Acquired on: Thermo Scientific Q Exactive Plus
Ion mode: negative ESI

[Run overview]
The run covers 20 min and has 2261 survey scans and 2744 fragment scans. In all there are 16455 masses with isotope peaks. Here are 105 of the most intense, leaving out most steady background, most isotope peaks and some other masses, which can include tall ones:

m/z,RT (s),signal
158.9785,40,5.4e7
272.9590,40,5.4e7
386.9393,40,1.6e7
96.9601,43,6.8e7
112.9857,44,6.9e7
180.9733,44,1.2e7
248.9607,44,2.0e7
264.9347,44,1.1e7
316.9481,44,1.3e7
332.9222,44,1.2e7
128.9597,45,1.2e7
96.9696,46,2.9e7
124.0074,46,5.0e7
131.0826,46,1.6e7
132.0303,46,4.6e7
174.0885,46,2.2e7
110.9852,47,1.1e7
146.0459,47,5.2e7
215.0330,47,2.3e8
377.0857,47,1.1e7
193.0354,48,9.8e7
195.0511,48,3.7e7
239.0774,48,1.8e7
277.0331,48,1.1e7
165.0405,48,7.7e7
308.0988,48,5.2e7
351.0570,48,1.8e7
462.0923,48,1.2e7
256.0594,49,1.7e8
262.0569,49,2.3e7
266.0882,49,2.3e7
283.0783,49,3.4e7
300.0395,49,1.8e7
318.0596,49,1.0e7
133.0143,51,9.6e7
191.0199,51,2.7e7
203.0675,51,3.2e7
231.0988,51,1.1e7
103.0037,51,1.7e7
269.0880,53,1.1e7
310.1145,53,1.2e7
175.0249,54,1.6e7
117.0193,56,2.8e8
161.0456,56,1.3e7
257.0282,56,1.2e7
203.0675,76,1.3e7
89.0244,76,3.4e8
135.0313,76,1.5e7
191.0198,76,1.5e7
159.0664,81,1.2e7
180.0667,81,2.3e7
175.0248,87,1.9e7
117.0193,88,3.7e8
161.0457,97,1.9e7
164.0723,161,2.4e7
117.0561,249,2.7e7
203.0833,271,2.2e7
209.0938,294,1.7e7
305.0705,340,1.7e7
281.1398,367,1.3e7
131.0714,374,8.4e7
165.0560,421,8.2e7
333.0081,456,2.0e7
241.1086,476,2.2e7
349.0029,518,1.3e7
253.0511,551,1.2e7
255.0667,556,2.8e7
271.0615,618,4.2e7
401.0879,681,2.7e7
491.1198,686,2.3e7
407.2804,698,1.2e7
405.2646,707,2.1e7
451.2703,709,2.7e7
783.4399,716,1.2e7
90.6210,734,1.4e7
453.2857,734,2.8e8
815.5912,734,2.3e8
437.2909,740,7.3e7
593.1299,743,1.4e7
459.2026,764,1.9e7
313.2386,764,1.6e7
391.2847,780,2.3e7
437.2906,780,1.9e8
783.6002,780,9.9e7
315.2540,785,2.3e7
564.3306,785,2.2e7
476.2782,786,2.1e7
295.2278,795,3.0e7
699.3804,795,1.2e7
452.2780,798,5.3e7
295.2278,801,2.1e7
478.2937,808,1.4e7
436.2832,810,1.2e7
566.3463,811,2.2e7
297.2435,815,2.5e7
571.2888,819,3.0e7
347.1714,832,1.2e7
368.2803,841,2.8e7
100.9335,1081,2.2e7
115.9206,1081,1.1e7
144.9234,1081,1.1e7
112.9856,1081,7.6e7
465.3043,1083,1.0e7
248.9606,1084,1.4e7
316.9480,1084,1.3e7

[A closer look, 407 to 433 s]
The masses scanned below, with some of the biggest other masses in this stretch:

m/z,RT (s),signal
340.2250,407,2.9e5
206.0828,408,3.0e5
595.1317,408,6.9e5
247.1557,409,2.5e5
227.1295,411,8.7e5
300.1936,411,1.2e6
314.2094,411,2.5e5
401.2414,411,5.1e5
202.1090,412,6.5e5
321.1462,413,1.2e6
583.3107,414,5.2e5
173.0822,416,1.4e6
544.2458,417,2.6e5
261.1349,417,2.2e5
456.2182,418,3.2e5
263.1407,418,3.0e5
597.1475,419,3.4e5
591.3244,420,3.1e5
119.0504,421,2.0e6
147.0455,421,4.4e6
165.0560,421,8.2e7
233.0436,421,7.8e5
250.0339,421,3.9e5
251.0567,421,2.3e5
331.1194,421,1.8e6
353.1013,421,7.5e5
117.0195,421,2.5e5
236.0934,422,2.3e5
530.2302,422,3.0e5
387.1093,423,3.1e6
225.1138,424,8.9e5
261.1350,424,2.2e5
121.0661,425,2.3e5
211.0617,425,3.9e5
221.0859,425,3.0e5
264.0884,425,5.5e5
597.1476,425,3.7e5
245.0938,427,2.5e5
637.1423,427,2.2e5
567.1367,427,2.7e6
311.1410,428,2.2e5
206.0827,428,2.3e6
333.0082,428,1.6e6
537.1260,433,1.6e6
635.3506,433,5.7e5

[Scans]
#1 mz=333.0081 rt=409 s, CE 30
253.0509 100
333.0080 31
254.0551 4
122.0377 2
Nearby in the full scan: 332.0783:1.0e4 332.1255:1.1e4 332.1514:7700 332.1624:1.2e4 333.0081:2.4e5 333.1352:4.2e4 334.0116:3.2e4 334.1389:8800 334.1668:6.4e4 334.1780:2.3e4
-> Ion C15H9O7S-, likely [M-H]- of C15H10O7S; structure open.
Chance of each structure for C15H10O7S [M-H]-: 0.10 Daidzein 4'-sulfate, O=c1c(-c2ccc(OS(=O)(=O)O)cc2)coc2cc(O)ccc12; 0.03 [3-(4-hydroxyphenyl)-4-oxochromen-7-yl] hydrogen sulfate, O=c1c(-c2ccc(O)cc2)coc2cc(OS(=O)(=O)O)ccc12; 0.87 not listed
Fragment ions: 253.0509 = C15H9O4- loss of SO3; 333.0080 = precursor

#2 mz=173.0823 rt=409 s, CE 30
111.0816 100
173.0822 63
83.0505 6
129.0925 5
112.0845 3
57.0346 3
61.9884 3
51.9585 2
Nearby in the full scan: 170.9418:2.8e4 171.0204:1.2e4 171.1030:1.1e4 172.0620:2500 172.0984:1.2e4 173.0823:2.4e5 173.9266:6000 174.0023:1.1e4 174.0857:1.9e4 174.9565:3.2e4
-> Putatively Suberic acid (C8H14O4, [M-H]-): O=C(O)CCCCCCC(=O)O Shorthand FA 8:1;O2.
Fragment ions: 57.0346 = C3H5O-; 83.0505 = C5H7O- loss of C3H6O3; 111.0816 = C7H11O- loss of CH2O3; 129.0925 = C7H13O2- loss of CO2; 173.0822 = precursor

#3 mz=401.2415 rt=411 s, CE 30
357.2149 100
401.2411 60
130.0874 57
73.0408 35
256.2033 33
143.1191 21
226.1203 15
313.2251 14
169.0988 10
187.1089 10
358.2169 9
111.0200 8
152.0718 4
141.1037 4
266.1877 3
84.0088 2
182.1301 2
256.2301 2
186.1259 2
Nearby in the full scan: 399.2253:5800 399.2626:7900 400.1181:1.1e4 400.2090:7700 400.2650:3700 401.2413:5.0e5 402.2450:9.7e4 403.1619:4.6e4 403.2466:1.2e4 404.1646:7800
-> Ion C18H33N4O6-, likely [M-H]- of C18H34N4O6; structure open.
Fragment ions: 73.0408 = C2H5N2O-; 111.0200 = C4H3N2O2-; 130.0874 = C6H12NO2-; 143.1191 = C7H15N2O-; 152.0718 = C8H10NO2-; 169.0988 = C8H13N2O2-; 187.1089 = C8H15N2O3-; 226.1203 = C10H16N3O3-; 256.2033 = C13H26N3O2-; 313.2251 = C15H29N4O3- loss of C3H4O3; 357.2149 = C16H29N4O5- loss of C2H4O; 401.2411 = precursor

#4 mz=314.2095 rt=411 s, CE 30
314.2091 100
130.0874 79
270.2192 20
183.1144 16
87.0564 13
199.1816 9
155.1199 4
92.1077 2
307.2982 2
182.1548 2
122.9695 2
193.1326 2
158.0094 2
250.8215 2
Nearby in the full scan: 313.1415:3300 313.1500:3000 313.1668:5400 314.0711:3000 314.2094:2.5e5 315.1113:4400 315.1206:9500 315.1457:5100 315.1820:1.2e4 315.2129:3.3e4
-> Ion C15H28N3O4-, likely [M-H]- of C15H29N3O4; structure open.
Chance of each structure for C15H29N3O4 [M-H]-: 0.06 Ala-Ile-Ile, CCC(C)C(NC(=O)C(NC(=O)C(C)N)C(C)CC)C(=O)O; 0.04 Ala-Leu-Leu, CC(C)CC(NC(=O)C(CC(C)C)NC(=O)C(C)N)C(=O)O; 0.90 not listed
Fragment ions: 87.0564 = C3H7N2O-; 130.0874 = C6H12NO2-; 155.1199 = C8H15N2O-; 183.1144 = C9H15N2O2-; 199.1816 = C11H23N2O-; 270.2192 = C14H28N3O2- loss of CO2; 314.2091 = precursor

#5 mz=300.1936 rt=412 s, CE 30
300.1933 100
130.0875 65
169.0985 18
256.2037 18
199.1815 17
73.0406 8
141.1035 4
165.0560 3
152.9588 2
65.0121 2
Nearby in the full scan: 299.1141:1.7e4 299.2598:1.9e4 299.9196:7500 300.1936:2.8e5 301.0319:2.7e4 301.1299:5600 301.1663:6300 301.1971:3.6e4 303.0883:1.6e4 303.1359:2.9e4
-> Ion formula C14H26N3O4-; adduct and structure open.
Fragment ions: 73.0406 = C2H5N2O-; 130.0875 = C6H12NO2-; 141.1035 = C7H13N2O-; 165.0560 = C9H9O3-; 169.0985 = C8H13N2O2-; 199.1815 = C11H23N2O-; 256.2037 = C13H26N3O2- loss of CO2; 300.1933 = precursor

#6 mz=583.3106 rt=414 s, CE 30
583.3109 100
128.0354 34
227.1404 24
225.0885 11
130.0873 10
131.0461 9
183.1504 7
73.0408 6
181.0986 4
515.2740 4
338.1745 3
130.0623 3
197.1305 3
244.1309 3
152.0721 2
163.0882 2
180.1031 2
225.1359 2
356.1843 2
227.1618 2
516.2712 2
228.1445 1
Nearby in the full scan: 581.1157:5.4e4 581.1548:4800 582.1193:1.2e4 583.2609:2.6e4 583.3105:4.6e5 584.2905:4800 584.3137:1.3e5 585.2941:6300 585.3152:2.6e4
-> Unassigned.

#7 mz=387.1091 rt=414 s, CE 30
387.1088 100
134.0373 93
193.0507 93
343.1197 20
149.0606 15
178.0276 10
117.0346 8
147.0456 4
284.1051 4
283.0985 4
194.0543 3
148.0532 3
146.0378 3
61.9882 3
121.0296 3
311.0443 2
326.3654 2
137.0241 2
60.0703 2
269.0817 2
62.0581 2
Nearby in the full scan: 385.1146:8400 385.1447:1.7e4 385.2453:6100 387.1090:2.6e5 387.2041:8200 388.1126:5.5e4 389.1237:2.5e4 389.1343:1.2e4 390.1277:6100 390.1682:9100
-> Ion formula C20H19O8-; adduct and structure open.
Fragment ions: 117.0346 = C8H5O-; 134.0373 = C8H6O2-•; 147.0456 = C9H7O2-; 149.0606 = C9H9O2-; 178.0276 = C9H6O4-•; 193.0507 = C10H9O4-; 283.0985 = C17H15O4-; 343.1197 = C19H19O6- loss of CO2; 387.1088 = precursor

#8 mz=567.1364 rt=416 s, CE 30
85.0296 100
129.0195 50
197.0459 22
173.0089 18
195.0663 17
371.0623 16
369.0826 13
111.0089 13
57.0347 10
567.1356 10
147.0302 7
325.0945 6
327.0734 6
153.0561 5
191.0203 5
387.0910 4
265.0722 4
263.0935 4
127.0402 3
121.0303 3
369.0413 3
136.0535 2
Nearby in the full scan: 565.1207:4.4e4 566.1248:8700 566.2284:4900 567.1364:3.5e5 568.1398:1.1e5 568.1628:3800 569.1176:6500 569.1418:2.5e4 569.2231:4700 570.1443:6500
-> Ion formula probably C25H27O15-.
Fragment ions: 57.0347 = C3H5O-; 85.0296 = C4H5O2-; 111.0089 = C5H3O3-; 129.0195 = C5H5O4-; 147.0302 = C5H7O5-; 153.0561 = C8H9O3-; 173.0089 = C6H5O6-; 191.0203 = C6H7O7-; 195.0663 = C10H11O4-; 197.0459 = C9H9O5-; 325.0945 = C15H17O8-; 327.0734 = C14H15O9-; 369.0826 = C16H17O10-; 371.0623 = C15H15O11-; 567.1356 = precursor

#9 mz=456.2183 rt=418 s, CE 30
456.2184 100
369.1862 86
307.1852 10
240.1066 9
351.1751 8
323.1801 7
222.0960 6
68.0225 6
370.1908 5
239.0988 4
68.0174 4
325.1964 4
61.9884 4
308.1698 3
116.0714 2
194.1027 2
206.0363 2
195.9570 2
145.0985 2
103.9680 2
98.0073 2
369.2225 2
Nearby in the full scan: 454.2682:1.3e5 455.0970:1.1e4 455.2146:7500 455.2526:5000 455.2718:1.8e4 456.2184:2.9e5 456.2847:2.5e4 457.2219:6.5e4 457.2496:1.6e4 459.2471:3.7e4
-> Candidate ion formulas, none certain: C21H34N3O6S-, score 0.44.

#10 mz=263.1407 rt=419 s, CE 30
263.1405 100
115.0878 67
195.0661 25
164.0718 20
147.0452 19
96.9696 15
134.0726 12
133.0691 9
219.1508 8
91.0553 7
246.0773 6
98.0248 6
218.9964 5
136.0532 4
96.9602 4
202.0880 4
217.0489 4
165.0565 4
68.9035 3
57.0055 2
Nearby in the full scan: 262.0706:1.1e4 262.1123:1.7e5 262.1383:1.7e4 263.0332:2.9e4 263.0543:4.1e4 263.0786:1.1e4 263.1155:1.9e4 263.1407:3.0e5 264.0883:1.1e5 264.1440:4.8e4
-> Ion formula C14H19N2O3-; adduct and structure open.
Fragment ions: 91.0553 = C7H7-; 98.0248 = C4H4NO2-; 115.0878 = C5H11N2O-; 147.0452 = C9H7O2-; 164.0718 = C9H10NO2- loss of C5H9NO; 165.0565 = C9H9O3- loss of C5H10N2; 202.0880 = C12H12NO2- loss of C2H7NO; 219.1508 = C13H19N2O- loss of CO2; 263.1405 = precursor

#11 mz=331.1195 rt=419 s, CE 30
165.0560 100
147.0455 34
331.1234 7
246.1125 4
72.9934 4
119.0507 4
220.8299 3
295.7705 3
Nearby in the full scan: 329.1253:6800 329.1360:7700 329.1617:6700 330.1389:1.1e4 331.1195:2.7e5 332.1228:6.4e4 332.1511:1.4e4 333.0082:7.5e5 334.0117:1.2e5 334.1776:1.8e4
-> Ion formula C18H19O6-; adduct and structure open.
Fragment ions: 72.9934 = C2HO3-; 147.0455 = C9H7O2-; 165.0560 = C9H9O3-

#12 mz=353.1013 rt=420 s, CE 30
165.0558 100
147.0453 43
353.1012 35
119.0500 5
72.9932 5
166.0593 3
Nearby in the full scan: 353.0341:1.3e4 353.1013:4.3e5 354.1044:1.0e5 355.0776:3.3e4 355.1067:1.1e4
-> Ion formula C18H18NaO6-; adduct and structure open. Another ion of the same compound would help confirm this.
Fragment ions: 72.9932 = C2HO3-; 119.0500 = C8H7O-; 147.0453 = C9H7O2-; 165.0558 = C9H9O3-; 353.1012 = precursor

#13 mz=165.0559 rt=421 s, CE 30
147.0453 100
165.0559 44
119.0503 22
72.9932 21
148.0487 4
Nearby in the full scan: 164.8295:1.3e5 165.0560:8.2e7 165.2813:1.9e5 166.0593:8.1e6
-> [M-H]-, C9H10O3, O=C(O)C(O)Cc1ccccc1, 3-phenyllactic acid [level 2].
Fragment ions: 72.9932 = C2HO3- loss of C7H8; 119.0503 = C8H7O- loss of CH2O2; 147.0453 = C9H7O2- loss of H2O; 165.0559 = precursor

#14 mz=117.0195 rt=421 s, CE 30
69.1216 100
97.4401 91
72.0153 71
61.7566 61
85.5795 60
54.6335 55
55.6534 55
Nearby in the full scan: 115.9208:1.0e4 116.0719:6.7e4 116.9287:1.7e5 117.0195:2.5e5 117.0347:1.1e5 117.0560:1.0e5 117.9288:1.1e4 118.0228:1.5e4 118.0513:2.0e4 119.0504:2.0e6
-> Ion formula probably C4H5O4-. May be an in-source fragment. Much of the strong signal is not assigned to this ion. The spectrum may be mixed.

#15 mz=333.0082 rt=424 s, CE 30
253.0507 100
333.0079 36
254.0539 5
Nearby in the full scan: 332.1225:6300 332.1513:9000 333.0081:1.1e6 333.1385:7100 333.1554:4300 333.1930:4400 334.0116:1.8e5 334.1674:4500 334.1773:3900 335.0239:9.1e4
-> Ion C15H9O7S-, likely [M-H]- of C15H10O7S; structure open.
Chance of each structure for C15H10O7S [M-H]-: 0.10 Daidzein 4'-sulfate, O=c1c(-c2ccc(OS(=O)(=O)O)cc2)coc2cc(O)ccc12; 0.03 [3-(4-hydroxyphenyl)-4-oxochromen-7-yl] hydrogen sulfate, O=c1c(-c2ccc(O)cc2)coc2cc(OS(=O)(=O)O)ccc12; 0.87 not listed
Fragment ions: 253.0507 = C15H9O4- loss of SO3; 333.0079 = precursor

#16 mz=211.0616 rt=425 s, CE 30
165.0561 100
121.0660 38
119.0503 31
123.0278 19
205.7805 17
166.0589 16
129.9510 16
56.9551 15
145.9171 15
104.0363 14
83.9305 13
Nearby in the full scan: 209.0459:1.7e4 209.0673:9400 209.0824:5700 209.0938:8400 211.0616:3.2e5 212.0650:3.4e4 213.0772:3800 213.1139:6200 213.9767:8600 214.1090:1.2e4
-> Ion formula C10H11O5-; adduct and structure open. This scan alone may not settle the call.
Fragment ions: 119.0503 = C8H7O- loss of C2H4O4; 121.0660 = C8H9O- loss of C2H2O4; 165.0561 = C9H9O3- loss of CH2O2

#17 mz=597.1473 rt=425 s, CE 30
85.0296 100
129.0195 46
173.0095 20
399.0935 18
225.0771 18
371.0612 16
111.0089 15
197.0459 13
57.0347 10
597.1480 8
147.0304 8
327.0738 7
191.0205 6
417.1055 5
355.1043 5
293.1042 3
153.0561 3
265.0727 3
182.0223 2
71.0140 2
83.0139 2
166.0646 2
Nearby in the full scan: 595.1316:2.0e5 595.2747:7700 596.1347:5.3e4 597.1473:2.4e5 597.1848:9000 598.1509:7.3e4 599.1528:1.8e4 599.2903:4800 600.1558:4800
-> Ion C26H29O16-, likely [M+CH3COO]- of C24H26O14; structure open. Another ion of the same compound would help confirm this.
Fragment ions: 57.0347 = C3H5O-; 85.0296 = C4H5O2-; 111.0089 = C5H3O3-; 129.0195 = C5H5O4-; 147.0304 = C5H7O5-; 173.0095 = C6H5O6-; 191.0205 = C6H7O7-; 197.0459 = C9H9O5-; 225.0771 = C11H13O5-; 327.0738 = C14H15O9-; 355.1043 = C16H19O9-; 371.0612 = C15H15O11-; 399.0935 = C17H19O11-; 417.1055 = C17H21O12-; 597.1480 = precursor

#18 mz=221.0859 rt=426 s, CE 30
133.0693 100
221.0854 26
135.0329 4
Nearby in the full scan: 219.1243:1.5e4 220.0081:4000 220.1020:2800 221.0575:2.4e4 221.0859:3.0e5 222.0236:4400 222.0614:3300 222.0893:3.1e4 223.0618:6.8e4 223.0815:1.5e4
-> Ion formula probably C9H17O4S-.
Fragment ions: 133.0693 = C6H13OS- loss of C3H4O3; 221.0854 = precursor

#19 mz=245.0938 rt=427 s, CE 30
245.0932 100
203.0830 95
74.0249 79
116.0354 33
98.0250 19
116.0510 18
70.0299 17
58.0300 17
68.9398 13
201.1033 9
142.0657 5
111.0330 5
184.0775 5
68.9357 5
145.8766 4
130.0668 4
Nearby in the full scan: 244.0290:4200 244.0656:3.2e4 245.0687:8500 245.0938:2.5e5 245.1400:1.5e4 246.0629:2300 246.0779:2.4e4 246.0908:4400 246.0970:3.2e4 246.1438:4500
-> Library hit: N-Acetyltryptophan; C13H14N2O3; [M-H]-; CC(O)=NC(Cc1c[nH]c2ccccc12)C(=O)O.
Fragment ions: 58.0300 = C2H4NO-; 70.0299 = C3H4NO-; 74.0249 = C2H4NO2- glycinate; 98.0250 = C4H4NO2-; 116.0354 = C4H6NO3- (piece *C(N=C(C)O)C(=O)O); 116.0510 = C8H6N- (piece *c1c[nH]c2ccccc12); 130.0668 = C9H8N- (piece *Cc1c[nH]c2ccccc12); 142.0657 = C10H8N-; 201.1033 = C12H13N2O- loss of CO2; 203.0830 = C11H11N2O2- loss of C2H2O; 245.0932 = precursor

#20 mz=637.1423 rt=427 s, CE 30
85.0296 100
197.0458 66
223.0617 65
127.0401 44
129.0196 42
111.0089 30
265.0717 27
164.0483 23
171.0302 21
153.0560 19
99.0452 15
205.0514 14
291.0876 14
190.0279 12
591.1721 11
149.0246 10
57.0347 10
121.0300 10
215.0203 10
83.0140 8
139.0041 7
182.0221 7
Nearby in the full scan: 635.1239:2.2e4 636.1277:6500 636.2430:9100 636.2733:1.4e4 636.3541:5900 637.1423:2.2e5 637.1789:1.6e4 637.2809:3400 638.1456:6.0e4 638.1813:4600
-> Ion C28H29O17-, likely [M-H]- of C28H30O17; structure open.
Fragment ions: 57.0347 = C3H5O-; 83.0140 = C4H3O2-; 85.0296 = C4H5O2-; 99.0452 = C5H7O2-; 111.0089 = C5H3O3-; 121.0300 = C7H5O2-; 127.0401 = C6H7O3-; 129.0196 = C5H5O4-; 149.0246 = C8H5O3-; 153.0560 = C8H9O3-; 164.0483 = C9H8O3-•; 171.0302 = C7H7O5-; 190.0279 = C10H6O4-•; 197.0458 = C9H9O5-; 205.0514 = C11H9O4-; 215.0203 = C8H7O7-; 223.0617 = C11H11O5-; 265.0717 = C13H13O6-; 291.0876 = C15H15O6-

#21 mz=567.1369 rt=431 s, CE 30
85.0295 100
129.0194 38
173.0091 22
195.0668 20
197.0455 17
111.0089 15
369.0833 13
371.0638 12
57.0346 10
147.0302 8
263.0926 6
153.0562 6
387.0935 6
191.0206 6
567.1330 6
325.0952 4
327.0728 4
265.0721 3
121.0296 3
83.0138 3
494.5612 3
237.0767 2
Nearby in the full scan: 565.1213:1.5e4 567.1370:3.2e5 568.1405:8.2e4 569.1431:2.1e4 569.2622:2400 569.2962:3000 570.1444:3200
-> Ion formula probably C25H27O15-.
Fragment ions: 57.0346 = C3H5O-; 85.0295 = C4H5O2-; 111.0089 = C5H3O3-; 129.0194 = C5H5O4-; 147.0302 = C5H7O5-; 153.0562 = C8H9O3-; 173.0091 = C6H5O6-; 191.0206 = C6H7O7-; 195.0668 = C10H11O4-; 197.0455 = C9H9O5-; 263.0926 = C14H15O5-; 369.0833 = C16H17O10-; 371.0638 = C15H15O11-; 387.0935 = C16H19O11-; 567.1330 = precursor

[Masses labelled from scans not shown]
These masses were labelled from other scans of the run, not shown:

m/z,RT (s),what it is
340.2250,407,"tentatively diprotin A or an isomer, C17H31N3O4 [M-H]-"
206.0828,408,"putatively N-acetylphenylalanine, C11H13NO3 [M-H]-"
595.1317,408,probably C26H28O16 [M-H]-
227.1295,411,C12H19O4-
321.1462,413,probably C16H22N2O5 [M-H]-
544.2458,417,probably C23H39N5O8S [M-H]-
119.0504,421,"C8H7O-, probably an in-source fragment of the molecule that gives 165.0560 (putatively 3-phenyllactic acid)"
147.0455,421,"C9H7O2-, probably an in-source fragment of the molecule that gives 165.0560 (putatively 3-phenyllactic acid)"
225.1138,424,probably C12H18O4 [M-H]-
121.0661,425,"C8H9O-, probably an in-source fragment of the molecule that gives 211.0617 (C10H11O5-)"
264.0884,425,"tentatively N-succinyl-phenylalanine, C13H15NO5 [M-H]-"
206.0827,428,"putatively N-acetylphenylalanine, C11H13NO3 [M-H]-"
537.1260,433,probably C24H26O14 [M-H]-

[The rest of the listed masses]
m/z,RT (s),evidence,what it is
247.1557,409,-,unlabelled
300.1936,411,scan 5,C14H26N3O4-
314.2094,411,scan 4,probably C15H29N3O4 [M-H]-
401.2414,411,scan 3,probably C18H34N4O6 [M-H]-
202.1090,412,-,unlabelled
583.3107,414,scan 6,unlabelled
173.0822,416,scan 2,"putatively Suberic acid, C8H14O4 [M-H]-"
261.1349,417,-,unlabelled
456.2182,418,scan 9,unlabelled
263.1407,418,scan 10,C14H19N2O3-
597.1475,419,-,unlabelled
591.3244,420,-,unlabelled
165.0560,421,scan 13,"putatively 3-phenyllactic acid, C9H10O3 [M-H]-"
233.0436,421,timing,probably [M-H+HCOONa]- of the molecule that gives 165.0560 (putatively 3-phenyllactic acid)
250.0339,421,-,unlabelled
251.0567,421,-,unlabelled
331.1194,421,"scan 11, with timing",probably [2M-H]- of the molecule that gives 165.0560 (putatively 3-phenyllactic acid)
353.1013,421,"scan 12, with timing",probably [2M+Na-2H]- of the molecule that gives 165.0560 (putatively 3-phenyllactic acid)
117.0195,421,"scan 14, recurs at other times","tentatively C4H5O4- (the spectrum may be mixed) (perhaps background, or a peak's tail)"
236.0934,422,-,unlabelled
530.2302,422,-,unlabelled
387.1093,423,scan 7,C20H19O8-
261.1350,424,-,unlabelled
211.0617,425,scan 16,probably C10H11O5-
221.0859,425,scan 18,tentatively C9H17O4S-
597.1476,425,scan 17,probably C24H26O14 [M+CH3COO]-
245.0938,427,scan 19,"putatively N-Acetyltryptophan, C13H14N2O3 [M-H]-"
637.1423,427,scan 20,probably C28H30O17 [M-H]-
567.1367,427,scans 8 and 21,tentatively C25H27O15-
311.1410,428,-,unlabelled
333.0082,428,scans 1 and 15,probably C15H10O7S [M-H]-
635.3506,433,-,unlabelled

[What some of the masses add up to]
- At 421 s, 6 masses probably come from one molecule, putatively 3-phenyllactic acid (C9H10O3): 165.0560 [M-H]-, 233.0436 [M-H+HCOONa]-, 331.1194 [2M-H]-, 353.1013 [2M+Na-2H]-, 119.0504 fragment and 147.0455 fragment.